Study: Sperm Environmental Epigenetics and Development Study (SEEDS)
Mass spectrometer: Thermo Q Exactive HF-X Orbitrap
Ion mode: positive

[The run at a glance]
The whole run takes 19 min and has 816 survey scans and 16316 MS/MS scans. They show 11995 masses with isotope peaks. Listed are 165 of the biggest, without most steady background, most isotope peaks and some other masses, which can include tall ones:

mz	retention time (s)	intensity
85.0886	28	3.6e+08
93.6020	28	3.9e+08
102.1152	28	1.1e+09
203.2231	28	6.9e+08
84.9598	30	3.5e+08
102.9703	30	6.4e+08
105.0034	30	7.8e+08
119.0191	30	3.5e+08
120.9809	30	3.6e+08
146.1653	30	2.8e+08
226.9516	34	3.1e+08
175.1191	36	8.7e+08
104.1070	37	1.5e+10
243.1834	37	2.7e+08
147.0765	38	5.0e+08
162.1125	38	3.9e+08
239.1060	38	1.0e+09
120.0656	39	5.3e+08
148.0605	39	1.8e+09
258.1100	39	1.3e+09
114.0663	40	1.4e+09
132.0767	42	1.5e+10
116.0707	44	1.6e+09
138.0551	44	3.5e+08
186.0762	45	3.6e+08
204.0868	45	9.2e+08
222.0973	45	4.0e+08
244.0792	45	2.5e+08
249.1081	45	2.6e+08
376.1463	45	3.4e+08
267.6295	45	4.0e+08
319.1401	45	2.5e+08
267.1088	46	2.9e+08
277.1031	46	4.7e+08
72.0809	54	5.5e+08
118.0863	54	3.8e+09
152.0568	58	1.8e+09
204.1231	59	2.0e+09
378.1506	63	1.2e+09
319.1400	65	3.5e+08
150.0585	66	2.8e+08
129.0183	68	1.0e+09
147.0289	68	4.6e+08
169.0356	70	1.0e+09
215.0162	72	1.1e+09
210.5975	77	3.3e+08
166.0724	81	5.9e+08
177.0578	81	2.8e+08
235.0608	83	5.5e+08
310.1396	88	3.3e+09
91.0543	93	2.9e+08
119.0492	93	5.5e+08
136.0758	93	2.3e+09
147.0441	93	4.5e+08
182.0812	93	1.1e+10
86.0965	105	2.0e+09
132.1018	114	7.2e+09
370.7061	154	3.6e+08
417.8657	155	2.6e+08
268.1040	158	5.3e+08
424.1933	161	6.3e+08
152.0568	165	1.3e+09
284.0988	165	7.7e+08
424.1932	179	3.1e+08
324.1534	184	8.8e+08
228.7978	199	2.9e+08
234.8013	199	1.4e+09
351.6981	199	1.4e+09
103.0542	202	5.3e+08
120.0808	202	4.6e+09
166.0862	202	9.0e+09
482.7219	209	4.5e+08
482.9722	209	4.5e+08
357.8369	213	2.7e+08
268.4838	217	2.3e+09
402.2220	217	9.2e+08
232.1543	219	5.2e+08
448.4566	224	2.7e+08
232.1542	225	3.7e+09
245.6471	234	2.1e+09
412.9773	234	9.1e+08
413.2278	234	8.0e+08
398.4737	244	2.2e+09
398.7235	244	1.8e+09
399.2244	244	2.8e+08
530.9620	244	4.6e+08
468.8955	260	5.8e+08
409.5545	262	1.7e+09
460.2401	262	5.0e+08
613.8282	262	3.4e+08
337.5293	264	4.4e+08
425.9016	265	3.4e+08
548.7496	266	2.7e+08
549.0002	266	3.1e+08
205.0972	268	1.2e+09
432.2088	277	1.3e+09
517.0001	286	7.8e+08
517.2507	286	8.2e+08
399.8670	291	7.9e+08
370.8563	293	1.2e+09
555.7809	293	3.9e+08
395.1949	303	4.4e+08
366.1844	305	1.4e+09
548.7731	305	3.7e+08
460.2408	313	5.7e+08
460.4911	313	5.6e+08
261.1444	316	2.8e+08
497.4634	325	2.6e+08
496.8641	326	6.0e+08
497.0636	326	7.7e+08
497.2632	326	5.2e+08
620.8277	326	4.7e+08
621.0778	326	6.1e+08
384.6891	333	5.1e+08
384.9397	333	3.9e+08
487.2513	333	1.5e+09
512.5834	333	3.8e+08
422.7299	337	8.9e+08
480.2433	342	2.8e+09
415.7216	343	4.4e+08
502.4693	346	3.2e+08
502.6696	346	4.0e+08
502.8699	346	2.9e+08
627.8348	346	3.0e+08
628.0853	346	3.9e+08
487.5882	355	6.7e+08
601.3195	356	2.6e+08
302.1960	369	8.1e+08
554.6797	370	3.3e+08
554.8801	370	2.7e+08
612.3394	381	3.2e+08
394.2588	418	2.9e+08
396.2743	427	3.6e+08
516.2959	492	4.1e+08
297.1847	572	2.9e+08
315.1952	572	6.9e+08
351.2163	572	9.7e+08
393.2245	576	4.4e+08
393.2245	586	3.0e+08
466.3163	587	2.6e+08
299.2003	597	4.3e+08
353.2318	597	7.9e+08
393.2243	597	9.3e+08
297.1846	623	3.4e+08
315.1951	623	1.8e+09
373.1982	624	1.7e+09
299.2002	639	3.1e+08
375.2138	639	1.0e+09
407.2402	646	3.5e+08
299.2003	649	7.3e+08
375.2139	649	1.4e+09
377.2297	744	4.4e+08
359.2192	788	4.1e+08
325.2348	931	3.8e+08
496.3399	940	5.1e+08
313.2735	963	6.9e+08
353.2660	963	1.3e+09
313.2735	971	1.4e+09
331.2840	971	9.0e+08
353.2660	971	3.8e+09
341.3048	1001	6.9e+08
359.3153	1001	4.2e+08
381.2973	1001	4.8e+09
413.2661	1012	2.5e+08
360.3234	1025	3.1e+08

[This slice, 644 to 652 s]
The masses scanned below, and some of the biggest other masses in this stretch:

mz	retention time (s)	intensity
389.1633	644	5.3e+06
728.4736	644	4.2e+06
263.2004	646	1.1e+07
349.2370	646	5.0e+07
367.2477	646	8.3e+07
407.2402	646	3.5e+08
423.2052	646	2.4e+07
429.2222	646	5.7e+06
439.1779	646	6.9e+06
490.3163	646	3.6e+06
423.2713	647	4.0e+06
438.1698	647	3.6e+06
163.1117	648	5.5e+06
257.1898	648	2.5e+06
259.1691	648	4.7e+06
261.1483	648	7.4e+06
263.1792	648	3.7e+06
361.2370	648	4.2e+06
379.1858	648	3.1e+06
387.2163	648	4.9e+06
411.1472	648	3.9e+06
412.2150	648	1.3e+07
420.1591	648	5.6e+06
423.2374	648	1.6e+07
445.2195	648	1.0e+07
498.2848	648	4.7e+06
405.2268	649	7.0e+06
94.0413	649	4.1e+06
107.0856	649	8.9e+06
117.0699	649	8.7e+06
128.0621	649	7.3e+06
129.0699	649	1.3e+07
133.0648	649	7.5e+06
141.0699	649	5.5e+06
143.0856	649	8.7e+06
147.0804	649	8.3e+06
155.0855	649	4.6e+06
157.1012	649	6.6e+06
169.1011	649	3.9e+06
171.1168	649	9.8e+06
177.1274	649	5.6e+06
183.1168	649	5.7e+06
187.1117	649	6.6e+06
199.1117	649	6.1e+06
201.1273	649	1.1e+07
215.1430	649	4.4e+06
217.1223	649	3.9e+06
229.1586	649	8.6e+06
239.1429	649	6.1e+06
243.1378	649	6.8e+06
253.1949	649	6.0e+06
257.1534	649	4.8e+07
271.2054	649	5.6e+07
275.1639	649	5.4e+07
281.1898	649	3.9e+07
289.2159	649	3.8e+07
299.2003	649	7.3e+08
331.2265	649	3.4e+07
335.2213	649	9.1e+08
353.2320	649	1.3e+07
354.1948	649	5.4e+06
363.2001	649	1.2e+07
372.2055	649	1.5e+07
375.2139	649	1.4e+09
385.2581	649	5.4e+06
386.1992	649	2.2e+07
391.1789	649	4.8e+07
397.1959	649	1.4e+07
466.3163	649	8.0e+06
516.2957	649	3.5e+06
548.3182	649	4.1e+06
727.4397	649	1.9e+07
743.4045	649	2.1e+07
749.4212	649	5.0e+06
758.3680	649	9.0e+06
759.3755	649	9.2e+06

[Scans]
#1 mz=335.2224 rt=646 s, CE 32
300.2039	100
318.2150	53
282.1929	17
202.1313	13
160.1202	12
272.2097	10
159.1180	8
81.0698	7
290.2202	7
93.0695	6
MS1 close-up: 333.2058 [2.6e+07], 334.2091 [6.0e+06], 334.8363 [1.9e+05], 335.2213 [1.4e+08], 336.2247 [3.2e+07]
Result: Low-mass fragments fit 93.0695 C7H9+, 81.0698 C6H9+.

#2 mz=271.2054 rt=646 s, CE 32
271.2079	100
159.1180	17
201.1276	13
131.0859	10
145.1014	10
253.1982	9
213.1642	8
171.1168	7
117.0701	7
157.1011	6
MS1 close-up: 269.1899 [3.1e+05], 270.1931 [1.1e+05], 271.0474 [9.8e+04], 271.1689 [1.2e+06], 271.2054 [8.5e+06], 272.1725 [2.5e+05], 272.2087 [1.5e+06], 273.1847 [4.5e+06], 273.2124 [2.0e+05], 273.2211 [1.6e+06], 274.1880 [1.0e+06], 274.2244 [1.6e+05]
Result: Low-mass fragments fit 171.1168 C13H15+, 157.1011 C12H13+, 145.1014 C11H13+, 131.0859 C10H11+, 117.0701 C9H9+.

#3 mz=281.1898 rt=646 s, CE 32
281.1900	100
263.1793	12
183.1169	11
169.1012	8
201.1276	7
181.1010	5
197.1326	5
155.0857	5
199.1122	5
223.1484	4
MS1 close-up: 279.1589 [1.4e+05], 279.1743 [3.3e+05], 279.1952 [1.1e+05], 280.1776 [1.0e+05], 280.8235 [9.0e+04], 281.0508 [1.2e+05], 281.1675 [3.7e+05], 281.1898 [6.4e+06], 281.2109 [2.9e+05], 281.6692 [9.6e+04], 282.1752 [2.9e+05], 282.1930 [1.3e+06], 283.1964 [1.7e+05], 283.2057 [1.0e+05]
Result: Composition C20H25O+; not identified further. Confidence 0.99.
Peak assignments: 281.1900 precursor; 263.1793 C20H23+ (loss of H2O); 223.1484 C17H19+ (loss of C3H6O); 201.1276 C14H17O+ (loss of C6H8); 199.1122 C14H15O+ (loss of C6H10); 197.1326 C15H17+ (loss of C5H8O); 183.1169 C14H15+ (loss of C6H10O); 181.1010 C14H13+ (loss of C6H12O); 169.1012 C13H13+ (loss of C7H12O); 155.0857 C12H11+ (loss of C8H14O)

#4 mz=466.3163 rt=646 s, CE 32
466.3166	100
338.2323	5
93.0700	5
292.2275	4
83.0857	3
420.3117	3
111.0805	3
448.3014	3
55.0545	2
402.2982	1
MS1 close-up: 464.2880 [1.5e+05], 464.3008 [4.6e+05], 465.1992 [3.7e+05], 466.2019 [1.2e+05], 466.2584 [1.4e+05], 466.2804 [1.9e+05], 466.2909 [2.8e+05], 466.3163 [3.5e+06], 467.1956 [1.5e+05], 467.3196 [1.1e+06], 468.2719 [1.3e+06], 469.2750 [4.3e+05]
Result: Composition C26H44NO6+; not identified further. Confidence 0.96.
Peak assignments: 466.3166 precursor; 420.3117 C25H42NO4+ (loss of CH2O2); 338.2323 C19H32NO4+ (loss of C7H12O2); 292.2275 C18H30NO2+ (loss of C8H14O4); 111.0805 C7H11O+; 93.0700 C7H9+; 83.0857 C6H11+; 55.0545 C4H7+

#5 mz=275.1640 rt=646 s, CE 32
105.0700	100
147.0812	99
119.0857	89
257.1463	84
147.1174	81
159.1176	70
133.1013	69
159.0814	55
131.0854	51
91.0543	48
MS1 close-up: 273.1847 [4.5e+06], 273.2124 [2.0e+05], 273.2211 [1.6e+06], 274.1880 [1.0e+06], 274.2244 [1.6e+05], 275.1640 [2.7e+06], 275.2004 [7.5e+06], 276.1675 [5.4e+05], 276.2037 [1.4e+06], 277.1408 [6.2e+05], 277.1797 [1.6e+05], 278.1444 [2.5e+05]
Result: Composition C17H23O3+; not identified further. Confidence 1.00.
Peak assignments: 159.1176 C12H15+ (loss of C5H8O3); 159.0814 C11H11O+ (loss of C6H12O2); 147.1174 C11H15+ (loss of C6H8O3); 147.0812 C10H11O+ (loss of C7H12O2); 133.1013 C10H13+ (loss of C7H10O3); 131.0854 C10H11+ (loss of C7H12O3); 119.0857 C9H11+ (loss of C8H12O3); 105.0700 C8H9+ (loss of C9H14O3); 91.0543 C7H7+ (loss of C10H16O3)

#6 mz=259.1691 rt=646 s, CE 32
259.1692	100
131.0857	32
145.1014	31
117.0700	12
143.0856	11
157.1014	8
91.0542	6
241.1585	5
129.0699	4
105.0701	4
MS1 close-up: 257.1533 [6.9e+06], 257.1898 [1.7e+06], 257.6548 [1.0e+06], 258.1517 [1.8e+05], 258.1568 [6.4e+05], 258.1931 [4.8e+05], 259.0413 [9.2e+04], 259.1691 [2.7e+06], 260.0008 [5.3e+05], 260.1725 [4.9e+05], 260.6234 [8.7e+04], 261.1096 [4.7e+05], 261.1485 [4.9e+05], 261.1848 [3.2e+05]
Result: Composition C17H23O2+; not identified further. Confidence 1.00.
Peak assignments: 259.1692 precursor; 241.1585 C17H21O+ (loss of H2O); 157.1014 C12H13+ (loss of C5H10O2); 145.1014 C11H13+ (loss of C6H10O2); 143.0856 C11H11+ (loss of C6H12O2); 131.0857 C10H11+ (loss of C7H12O2); 129.0699 C10H9+ (loss of C7H14O2); 117.0700 C9H9+ (loss of C8H14O2); 105.0701 C8H9+ (loss of C9H14O2); 91.0542 C7H7+ (loss of C10H16O2)

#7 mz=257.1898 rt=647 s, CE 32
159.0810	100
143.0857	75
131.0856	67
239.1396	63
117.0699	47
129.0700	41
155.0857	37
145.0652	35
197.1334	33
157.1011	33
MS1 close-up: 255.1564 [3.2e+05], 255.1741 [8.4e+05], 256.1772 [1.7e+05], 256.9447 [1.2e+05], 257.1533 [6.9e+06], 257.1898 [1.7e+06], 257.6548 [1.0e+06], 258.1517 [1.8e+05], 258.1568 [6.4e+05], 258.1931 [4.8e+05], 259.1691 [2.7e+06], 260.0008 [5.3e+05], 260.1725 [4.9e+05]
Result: Composition C18H25O+; not identified further. Confidence 0.94.
Peak assignments: 197.1334 C15H17+ (loss of C3H8O); 159.0810 C11H11O+ (loss of C7H14); 157.1011 C12H13+ (loss of C6H12O); 155.0857 C12H11+ (loss of C6H14O); 145.0652 C10H9O+ (loss of C8H16); 143.0857 C11H11+ (loss of C7H14O); 131.0856 C10H11+ (loss of C8H14O); 129.0700 C10H9+ (loss of C8H16O); 117.0699 C9H9+ (loss of C9H16O)

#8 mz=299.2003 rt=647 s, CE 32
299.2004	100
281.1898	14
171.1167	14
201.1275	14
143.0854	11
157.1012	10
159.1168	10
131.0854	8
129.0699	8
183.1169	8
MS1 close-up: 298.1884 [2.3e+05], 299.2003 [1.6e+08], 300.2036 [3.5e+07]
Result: Composition C20H27O2+; not identified further. Confidence 1.00.
Peak assignments: 299.2004 precursor; 281.1898 C20H25O+ (loss of H2O); 201.1275 C14H17O+ (loss of C6H10O); 183.1169 C14H15+ (loss of C6H12O2); 171.1167 C13H15+ (loss of C7H12O2); 159.1168 C12H15+ (loss of C8H12O2); 157.1012 C12H13+ (loss of C8H14O2); 143.0854 C11H11+ (loss of C9H16O2); 131.0854 C10H11+ (loss of C10H16O2); 129.0699 C10H9+ (loss of C10H18O2)

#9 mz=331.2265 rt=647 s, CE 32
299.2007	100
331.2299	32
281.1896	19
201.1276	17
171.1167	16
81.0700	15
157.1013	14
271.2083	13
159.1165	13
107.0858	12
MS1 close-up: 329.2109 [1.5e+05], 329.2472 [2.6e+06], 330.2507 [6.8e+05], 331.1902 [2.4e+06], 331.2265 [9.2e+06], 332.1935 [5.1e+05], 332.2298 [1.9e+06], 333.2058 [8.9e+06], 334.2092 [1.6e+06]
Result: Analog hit: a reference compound | CCCCC=CC=CC1=C(C=CCCCCC(=O)O)CCC1=O | [M+H]+ | delta +14.0157 | +CH2. So [M+H]+ of C21H30O3. The scaffold is a hypothesis.
Peak assignments: 331.2299 precursor; 299.2007 C20H27O2+ (loss of CH4O); 281.1896 C20H25O+; 201.1276 C14H17O+ (loss of C7H14O2); 171.1167 C13H15+ (loss of C8H16O3); 159.1165 C12H15+ (loss of C9H16O3); 157.1013 C12H13+ (loss of C9H18O3); 107.0858 C8H11+; 81.0700 C6H9+

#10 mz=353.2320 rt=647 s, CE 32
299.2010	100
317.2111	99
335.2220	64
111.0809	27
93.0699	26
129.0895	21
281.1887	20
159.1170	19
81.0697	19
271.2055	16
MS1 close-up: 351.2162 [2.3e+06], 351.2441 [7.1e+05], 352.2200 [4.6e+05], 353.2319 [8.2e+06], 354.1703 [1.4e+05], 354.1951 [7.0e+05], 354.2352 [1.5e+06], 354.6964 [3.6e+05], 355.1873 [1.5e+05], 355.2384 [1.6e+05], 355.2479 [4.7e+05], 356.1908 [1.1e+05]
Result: Composition C20H33O5+; not identified further. Confidence 0.99.
Peak assignments: 335.2220 C20H31O4+ (loss of H2O); 317.2111 C20H29O3+ (loss of 2 H2O); 299.2010 C20H27O2+ (loss of 3 H2O); 271.2055 C19H27O+; 159.1170 C12H15+ (loss of C8H18O5); 111.0809 C7H11O+; 93.0699 C7H9+; 81.0697 C6H9+

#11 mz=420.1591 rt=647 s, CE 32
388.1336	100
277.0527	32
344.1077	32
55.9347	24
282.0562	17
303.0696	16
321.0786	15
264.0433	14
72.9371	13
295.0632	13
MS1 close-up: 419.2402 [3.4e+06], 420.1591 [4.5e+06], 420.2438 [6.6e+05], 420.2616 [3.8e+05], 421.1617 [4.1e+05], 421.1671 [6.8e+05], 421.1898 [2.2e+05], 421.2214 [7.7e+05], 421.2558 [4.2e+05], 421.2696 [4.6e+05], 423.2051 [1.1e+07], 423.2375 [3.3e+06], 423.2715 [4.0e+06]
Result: Reads as iron adduct ion (FeC18H35NO4Cl+). Confidence 0.80.

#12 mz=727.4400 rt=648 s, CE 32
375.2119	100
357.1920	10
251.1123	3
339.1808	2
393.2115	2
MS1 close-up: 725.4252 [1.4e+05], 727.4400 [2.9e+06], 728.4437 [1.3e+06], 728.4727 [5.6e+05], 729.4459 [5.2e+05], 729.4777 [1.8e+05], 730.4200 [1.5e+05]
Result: Best ion formula, uncertain: C40H64NaO10+. This scan alone may not settle the call. Confidence 0.88.
Peak assignments: 375.2119 C29H27+; 357.1920 C18H29O7+

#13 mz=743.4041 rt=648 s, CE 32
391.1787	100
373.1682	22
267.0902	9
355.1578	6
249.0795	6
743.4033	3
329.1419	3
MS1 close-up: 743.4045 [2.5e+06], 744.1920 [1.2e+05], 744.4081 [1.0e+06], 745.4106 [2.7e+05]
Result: Formula candidates: C38H63O12S+, score 0.11.

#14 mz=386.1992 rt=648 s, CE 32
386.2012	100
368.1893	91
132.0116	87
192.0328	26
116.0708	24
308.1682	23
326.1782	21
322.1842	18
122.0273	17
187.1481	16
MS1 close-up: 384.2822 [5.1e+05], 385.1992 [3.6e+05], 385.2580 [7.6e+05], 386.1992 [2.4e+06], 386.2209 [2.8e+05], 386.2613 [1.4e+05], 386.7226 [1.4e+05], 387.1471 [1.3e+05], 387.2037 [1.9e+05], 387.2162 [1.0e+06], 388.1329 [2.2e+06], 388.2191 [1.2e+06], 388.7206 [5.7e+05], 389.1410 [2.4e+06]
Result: C19H32NO5S+; most likely C19H31NO5S as [M+H]+. No structure assigned. Confidence 0.77.
Peak assignments: 386.2012 precursor; 368.1893 C19H30NO4S+ (loss of H2O); 326.1782 C17H28NO3S+ (loss of C2H4O2); 322.1842 C18H28NO2S+ (loss of CH2O2 + H2O); 308.1682 C17H26NO2S+ (loss of C2H6O3); 192.0328 C6H10NO4S+ (loss of C13H22O); 187.1481 C14H19+ (loss of C5H13NO5S); 132.0116 C4H6NO2S+; 122.0273 C3H8NO2S+; 116.0708 C5H10NO2+

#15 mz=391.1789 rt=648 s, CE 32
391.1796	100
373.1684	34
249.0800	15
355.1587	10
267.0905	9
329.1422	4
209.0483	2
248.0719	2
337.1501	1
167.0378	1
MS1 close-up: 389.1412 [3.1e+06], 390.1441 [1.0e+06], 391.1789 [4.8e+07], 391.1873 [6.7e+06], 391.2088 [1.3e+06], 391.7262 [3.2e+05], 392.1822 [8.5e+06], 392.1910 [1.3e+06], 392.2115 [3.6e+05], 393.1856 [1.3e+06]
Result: Mass differences fit H2O to 373.1684, 2 H2O to 355.1587. Formula candidates: C18H31O7S+, score 0.22.

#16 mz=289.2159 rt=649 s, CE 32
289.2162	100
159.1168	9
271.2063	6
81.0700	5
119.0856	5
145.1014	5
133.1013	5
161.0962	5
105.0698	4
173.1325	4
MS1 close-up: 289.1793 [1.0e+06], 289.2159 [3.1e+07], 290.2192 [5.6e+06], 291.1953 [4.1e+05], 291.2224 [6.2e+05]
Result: Composition C19H29O2+; not identified further. Confidence 1.00.
Peak assignments: 289.2162 precursor; 271.2063 C19H27O+ (loss of H2O); 173.1325 C13H17+ (loss of C6H12O2); 161.0962 C11H13O+ (loss of C8H16O); 159.1168 C12H15+ (loss of C7H14O2); 145.1014 C11H13+ (loss of C8H16O2); 133.1013 C10H13+ (loss of C9H16O2); 119.0856 C9H11+ (loss of C10H18O2); 105.0698 C8H9+ (loss of C11H20O2); 81.0700 C6H9+

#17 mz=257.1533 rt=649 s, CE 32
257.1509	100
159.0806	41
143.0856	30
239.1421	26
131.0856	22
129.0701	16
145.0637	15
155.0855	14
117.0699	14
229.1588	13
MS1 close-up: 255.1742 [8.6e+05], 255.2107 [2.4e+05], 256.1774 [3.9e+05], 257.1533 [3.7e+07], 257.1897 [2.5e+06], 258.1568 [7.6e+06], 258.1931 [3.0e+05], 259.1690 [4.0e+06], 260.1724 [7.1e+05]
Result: Mass differences fit H2O to 239.1421, CO to 229.1588. Low-mass fragments fit 155.0855 C12H11+, 143.0856 C11H11+, 131.0856 C10H11+, 129.0701 C10H9+, 117.0699 C9H9+.

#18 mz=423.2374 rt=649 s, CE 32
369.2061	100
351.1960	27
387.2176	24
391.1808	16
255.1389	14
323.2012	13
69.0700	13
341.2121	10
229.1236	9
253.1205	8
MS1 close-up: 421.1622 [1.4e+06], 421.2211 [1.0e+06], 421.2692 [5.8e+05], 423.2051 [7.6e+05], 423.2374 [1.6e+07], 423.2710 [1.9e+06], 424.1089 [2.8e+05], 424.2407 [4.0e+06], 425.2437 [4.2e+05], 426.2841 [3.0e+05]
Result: C23H35O7+; most likely C23H34O7 as [M+H]+. No structure assigned. Confidence 0.80.
Peak assignments: 387.2176 C23H31O5+ (loss of 2 H2O); 369.2061 C23H29O4+ (loss of 3 H2O); 351.1960 C23H27O3+; 341.2121 C22H29O3+; 323.2012 C22H27O2+; 69.0700 C5H9+

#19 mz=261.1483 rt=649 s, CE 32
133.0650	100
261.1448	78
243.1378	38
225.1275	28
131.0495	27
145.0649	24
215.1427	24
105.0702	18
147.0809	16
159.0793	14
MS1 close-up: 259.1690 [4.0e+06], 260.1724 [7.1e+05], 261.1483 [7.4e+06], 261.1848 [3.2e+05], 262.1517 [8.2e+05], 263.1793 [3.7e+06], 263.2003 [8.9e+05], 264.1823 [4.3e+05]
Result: Level 3: related to the [M+H]+ ion of Kahweol, CC12C=Cc3occc3C1CCC13CC(CCC12)C(O)(CO)C3, with -C4H6 (-54.0470 Da). So [M+H]+ of C16H20O3. Treat the relationship as a lead only.
Peak assignments: 243.1378 C16H19O2+ (loss of H2O); 225.1275 C16H17O+ (loss of 2 H2O); 147.0809 C10H11O+ (loss of C6H10O2); 145.0649 C10H9O+ (loss of C6H12O2); 133.0650 C9H9O+ (loss of C7H12O2); 131.0495 C9H7O+ (loss of C7H14O2); 105.0702 C8H9+ (loss of C8H12O3)

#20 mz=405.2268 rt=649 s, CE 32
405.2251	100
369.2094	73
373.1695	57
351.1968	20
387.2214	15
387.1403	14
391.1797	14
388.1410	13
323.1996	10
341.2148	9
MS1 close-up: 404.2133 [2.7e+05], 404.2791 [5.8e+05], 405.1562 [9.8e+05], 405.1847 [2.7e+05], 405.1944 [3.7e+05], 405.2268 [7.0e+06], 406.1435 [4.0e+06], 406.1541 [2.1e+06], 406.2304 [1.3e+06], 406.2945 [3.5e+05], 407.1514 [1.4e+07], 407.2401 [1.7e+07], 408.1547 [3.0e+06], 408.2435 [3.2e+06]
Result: Best ion formula, uncertain: C23H33O6+. This ion alone may not settle the call.

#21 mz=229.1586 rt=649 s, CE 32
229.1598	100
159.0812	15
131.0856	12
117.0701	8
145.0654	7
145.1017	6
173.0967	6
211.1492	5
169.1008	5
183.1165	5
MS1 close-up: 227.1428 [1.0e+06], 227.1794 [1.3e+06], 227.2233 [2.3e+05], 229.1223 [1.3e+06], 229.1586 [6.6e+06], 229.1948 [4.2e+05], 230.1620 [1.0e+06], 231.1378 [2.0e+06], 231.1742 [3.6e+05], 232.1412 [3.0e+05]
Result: Composition C16H21O+; not identified further. Confidence 0.99.
Peak assignments: 229.1598 precursor; 211.1492 C16H19+ (loss of H2O); 183.1165 C14H15+ (loss of C2H6O); 173.0967 C12H13O+ (loss of C4H8); 169.1008 C13H13+ (loss of C3H8O); 159.0812 C11H11O+ (loss of C5H10); 145.1017 C11H13+ (loss of C5H8O); 145.0654 C10H9O+ (loss of C6H12); 131.0856 C10H11+ (loss of C6H10O); 117.0701 C9H9+ (loss of C7H12O)

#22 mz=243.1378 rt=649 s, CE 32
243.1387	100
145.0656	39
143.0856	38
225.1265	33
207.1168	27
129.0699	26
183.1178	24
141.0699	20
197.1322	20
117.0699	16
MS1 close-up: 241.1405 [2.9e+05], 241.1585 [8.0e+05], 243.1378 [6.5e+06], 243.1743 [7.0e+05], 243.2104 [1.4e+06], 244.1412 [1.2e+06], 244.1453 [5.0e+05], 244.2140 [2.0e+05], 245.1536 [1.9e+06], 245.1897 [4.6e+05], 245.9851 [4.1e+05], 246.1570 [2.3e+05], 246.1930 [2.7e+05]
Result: Comes out with scan 19, and the two masses fit one molecule, C16H20O3, as [M+H]+ there and [M+H-H2O]+ here. So this ion is probably C16H19O2+.
Peak assignments: 243.1387 precursor; 207.1168 C16H15+ (loss of 2 H2O); 197.1322 C15H17+ (loss of CH2O2); 183.1178 C14H15+ (loss of C2H4O2); 145.0656 C10H9O+ (loss of C6H10O); 143.0856 C11H11+ (loss of C5H8O2); 141.0699 C11H9+ (loss of C5H10O2); 129.0699 C10H9+ (loss of C6H10O2); 117.0699 C9H9+ (loss of C7H10O2)

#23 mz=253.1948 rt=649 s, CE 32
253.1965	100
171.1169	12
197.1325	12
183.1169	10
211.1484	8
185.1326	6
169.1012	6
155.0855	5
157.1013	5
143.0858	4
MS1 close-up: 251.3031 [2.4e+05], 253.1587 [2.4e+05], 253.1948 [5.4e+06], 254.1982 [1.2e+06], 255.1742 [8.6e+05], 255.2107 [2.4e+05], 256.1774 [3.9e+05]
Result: Appears at about the same time as scan 16, and the two masses fit one molecule, C19H28O2, as [M+H]+ there and [M+H-2H2O]+ here. The ion is then C19H25+.
Peak assignments: 253.1965 precursor; 211.1484 C16H19+ (loss of C3H6); 197.1325 C15H17+ (loss of C4H8); 185.1326 C14H17+ (loss of C5H8); 183.1169 C14H15+ (loss of C5H10); 171.1169 C13H15+ (loss of C6H10); 169.1012 C13H13+ (loss of C6H12); 157.1013 C12H13+ (loss of C7H12); 155.0855 C12H11+ (loss of C7H14); 143.0858 C11H11+ (loss of C8H14)

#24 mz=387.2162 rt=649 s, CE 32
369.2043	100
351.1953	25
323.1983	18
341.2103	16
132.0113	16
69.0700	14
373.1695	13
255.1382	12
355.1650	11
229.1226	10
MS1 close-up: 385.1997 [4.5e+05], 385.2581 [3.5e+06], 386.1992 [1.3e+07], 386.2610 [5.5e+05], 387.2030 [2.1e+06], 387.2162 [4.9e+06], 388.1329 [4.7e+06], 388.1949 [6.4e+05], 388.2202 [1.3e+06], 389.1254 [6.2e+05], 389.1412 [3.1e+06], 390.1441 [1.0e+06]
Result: Composition C23H31O5+; not identified further.

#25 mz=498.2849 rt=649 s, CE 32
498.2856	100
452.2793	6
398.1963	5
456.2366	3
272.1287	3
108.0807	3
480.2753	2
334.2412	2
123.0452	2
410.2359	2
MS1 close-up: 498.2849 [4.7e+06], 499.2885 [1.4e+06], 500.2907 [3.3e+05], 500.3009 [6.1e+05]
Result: Composition C29H40NO6+; not identified further. Confidence 0.98.
Peak assignments: 498.2856 precursor; 480.2753 C29H38NO5+ (loss of H2O); 452.2793 C28H38NO4+ (loss of CH2O2); 398.1963 C23H28NO5+ (loss of C6H12O); 272.1287 C16H18NO3+; 108.0807 C7H10N+

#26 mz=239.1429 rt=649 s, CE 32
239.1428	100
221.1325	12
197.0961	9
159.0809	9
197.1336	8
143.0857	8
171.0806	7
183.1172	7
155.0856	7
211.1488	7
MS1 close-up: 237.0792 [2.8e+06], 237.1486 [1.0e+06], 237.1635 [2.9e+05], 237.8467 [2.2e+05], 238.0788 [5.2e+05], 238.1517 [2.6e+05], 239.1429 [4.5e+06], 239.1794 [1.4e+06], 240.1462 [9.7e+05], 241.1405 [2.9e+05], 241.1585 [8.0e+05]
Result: Composition C17H19O+; not identified further. Confidence 0.99.
Peak assignments: 239.1428 precursor; 221.1325 C17H17+ (loss of H2O); 211.1488 C16H19+ (loss of CO); 197.1336 C15H17+ (loss of C2H2O); 197.0961 C14H13O+ (loss of C3H6); 183.1172 C14H15+ (loss of C3H4O); 171.0806 C12H11O+ (loss of C5H8); 159.0809 C11H11O+ (loss of C6H8); 155.0856 C12H11+ (loss of C5H8O); 143.0857 C11H11+ (loss of C6H8O)

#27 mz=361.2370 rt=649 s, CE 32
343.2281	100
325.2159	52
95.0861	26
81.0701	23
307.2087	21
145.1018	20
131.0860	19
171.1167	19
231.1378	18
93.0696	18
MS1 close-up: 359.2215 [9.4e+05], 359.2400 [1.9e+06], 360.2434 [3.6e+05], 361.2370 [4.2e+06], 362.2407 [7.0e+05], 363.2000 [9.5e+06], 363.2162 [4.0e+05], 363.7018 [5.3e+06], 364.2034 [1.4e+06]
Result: Composition C22H33O4+; not identified further. Confidence 1.00.
Peak assignments: 343.2281 C22H31O3+ (loss of H2O); 325.2159 C22H29O2+ (loss of 2 H2O); 231.1378 C15H19O2+ (loss of C7H14O2); 171.1167 C13H15+ (loss of C9H18O4); 145.1018 C11H13+; 131.0860 C10H11+; 95.0861 C7H11+; 93.0696 C7H9+; 81.0701 C6H9+

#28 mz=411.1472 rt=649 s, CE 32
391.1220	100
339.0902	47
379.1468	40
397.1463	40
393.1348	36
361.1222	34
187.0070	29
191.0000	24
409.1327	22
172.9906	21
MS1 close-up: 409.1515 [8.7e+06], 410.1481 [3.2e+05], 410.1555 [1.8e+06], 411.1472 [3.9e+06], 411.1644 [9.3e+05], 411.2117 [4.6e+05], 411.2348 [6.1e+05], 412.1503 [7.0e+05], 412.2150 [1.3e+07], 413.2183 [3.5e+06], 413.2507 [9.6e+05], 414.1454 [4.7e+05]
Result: Unassigned.

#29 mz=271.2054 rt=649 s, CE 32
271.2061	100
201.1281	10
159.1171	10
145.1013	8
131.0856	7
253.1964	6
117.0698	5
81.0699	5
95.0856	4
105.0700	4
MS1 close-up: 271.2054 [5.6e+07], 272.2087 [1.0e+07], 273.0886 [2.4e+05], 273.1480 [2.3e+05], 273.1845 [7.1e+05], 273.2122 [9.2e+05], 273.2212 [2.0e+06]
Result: Appears at about the same time as scan 16, and the two masses fit one molecule, C19H28O2, as [M+H]+ there and [M+H-H2O]+ here. The ion is then C19H27O+.
Peak assignments: 271.2061 precursor; 201.1281 C14H17O+ (loss of C5H10); 159.1171 C12H15+ (loss of C7H12O); 145.1013 C11H13+ (loss of C8H14O); 131.0856 C10H11+ (loss of C9H16O); 117.0698 C9H9+ (loss of C10H18O); 105.0700 C8H9+ (loss of C11H18O); 95.0856 C7H11+ (loss of C12H16O); 81.0699 C6H9+ (loss of C13H18O)

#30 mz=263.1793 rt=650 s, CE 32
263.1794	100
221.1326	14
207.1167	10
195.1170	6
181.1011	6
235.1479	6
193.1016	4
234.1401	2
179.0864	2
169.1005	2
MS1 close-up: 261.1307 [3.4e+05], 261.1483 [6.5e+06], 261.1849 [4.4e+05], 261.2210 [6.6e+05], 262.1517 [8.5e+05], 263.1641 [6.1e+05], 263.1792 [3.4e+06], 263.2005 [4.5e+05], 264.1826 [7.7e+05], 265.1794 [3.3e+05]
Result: Comes out with scan 3, whose fragments include this mass, so it may be a piece broken off in the ion source. Without that clue: Best ion formula, uncertain: C20H23+. Confidence 0.80.
Peak assignments: 263.1794 precursor; 235.1479 C18H19+ (loss of C2H4); 234.1401 C18H18+•; 221.1326 C17H17+ (loss of C3H6); 207.1167 C16H15+ (loss of C4H8); 195.1170 C15H15+ (loss of C5H8); 193.1016 C15H13+ (loss of C5H10); 181.1011 C14H13+ (loss of C6H10); 179.0864 C14H11+ (loss of C6H12); 169.1005 C13H13+ (loss of C7H10)

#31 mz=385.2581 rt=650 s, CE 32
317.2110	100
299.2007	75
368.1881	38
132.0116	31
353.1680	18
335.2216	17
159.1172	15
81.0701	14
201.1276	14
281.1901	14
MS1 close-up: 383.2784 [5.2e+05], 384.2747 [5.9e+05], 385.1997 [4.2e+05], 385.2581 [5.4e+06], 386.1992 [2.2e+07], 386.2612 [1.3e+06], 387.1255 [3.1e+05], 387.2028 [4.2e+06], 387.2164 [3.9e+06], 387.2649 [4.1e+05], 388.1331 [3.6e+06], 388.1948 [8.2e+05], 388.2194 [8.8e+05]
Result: Best ion formula, uncertain: C21H37O6+. Confidence 0.59.
Peak assignments: 335.2216 C20H31O4+; 317.2110 C20H29O3+; 299.2007 C20H27O2+; 281.1901 C20H25O+; 201.1276 C14H17O+; 159.1172 C12H15+; 81.0701 C6H9+

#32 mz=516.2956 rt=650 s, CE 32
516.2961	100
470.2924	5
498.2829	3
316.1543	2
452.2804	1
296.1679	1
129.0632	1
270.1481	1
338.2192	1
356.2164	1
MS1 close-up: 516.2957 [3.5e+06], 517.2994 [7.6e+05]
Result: Best ion formula, uncertain: C29H42NO7+.

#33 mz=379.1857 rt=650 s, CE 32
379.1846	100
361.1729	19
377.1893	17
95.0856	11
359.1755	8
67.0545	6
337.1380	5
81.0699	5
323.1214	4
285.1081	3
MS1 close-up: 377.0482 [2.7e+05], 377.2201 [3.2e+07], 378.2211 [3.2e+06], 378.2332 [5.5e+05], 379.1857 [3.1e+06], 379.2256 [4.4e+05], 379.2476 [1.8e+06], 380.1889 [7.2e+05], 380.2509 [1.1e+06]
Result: Mass differences fit C3H6 to 337.1380. Low-mass fragments fit 95.0856 C7H11+, 81.0699 C6H9+, 67.0545 C5H7+.

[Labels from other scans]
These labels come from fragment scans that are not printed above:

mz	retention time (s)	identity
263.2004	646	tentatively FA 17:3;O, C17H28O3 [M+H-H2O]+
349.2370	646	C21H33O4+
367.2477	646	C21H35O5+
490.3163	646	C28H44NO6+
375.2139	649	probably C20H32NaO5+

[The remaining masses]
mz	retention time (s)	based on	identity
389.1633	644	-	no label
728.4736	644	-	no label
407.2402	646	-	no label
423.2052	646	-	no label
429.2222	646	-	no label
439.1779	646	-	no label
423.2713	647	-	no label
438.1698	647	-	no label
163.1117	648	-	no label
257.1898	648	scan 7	C18H25O+
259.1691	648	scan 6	C17H23O2+
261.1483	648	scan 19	probably C16H20O3 [M+H]+
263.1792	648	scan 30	tentatively C20H23+
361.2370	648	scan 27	C22H33O4+
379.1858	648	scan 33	no label
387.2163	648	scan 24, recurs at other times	probably C23H31O5+ (perhaps background, or a peak's tail)
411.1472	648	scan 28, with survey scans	probably an isotope peak of 409.1516
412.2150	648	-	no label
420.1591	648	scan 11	probably an iron adduct ion
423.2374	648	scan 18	probably C23H34O7 [M+H]+
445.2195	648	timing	probably [M+Na]+ of the molecule that gives 423.2374 (C23H34O7)
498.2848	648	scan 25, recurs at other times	C29H40NO6+ (perhaps background, or a peak's tail)
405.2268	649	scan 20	tentatively C23H33O6+
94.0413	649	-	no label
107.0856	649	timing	probably an in-source fragment of the molecule that gives 331.2265 (C21H30O3)
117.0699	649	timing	probably an in-source fragment of the molecule that gives 259.1691 (C17H23O2+)
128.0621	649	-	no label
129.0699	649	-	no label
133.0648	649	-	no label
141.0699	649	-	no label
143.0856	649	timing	probably an in-source fragment of the molecule that gives 259.1691 (C17H23O2+)
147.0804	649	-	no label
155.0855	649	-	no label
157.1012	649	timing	probably an in-source fragment of the molecule that gives 331.2265 (C21H30O3)
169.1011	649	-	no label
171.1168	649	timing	probably an in-source fragment of the molecule that gives 331.2265 (C21H30O3)
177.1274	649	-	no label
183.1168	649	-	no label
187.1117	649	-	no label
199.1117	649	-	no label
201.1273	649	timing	probably an in-source fragment of the molecule that gives 331.2265 (C21H30O3)
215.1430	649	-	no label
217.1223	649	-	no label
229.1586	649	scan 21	C16H21O+
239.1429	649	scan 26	C17H19O+
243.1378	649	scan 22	C16H19O2+
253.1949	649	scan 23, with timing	probably [M+H-2H2O]+ of the molecule that gives 289.2159 (C19H28O2)
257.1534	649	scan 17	no label
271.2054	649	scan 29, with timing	probably [M+H-H2O]+ of the molecule that gives 289.2159 (C19H28O2)
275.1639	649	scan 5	C17H23O3+
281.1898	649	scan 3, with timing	C20H25O+, probably an in-source fragment of the molecule that gives 331.2265 (C21H30O3)
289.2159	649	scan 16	C19H29O2+, which with 271.2054 and 253.1949 fits [M+H]+ of C19H28O2
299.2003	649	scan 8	C20H27O2+
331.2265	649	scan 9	probably C21H30O3 [M+H]+
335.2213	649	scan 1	no label
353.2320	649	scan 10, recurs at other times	C20H33O5+ (perhaps background, or a peak's tail)
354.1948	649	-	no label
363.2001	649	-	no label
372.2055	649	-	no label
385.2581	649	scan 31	tentatively C21H37O6+
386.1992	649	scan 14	probably C19H31NO5S [M+H]+
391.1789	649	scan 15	no label
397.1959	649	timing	probably [M+2Na-H]+ of the molecule that gives 375.2139 (C20H32O5)
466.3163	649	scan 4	C26H44NO6+
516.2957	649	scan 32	tentatively C29H42NO7+
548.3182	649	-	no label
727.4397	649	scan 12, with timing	probably [2M+Na]+ of the molecule that gives 375.2139 (C20H32O5)
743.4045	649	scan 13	no label
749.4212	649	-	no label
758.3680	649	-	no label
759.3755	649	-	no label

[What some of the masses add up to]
- At 648 s, 2 masses probably come from one molecule, C23H34O7: 423.2374 [M+H]+ and 445.2195 [M+Na]+.
- At 649 s, 6 masses probably come from one molecule, C21H30O3: 331.2265 [M+H]+, 107.0856 fragment, 157.1012 fragment, 171.1168 fragment, 201.1273 fragment and 281.1898 fragment.
- At 649 s, 3 masses probably come from one molecule, C19H28O2: 289.2159 [M+H]+, 271.2054 [M+H-H2O]+ and 253.1949 [M+H-2H2O]+.
- At 649 s, 3 masses probably come from one molecule, C20H32O5: 375.2139 [M+Na]+, 397.1959 [M+2Na-H]+ and 727.4397 [2M+Na]+.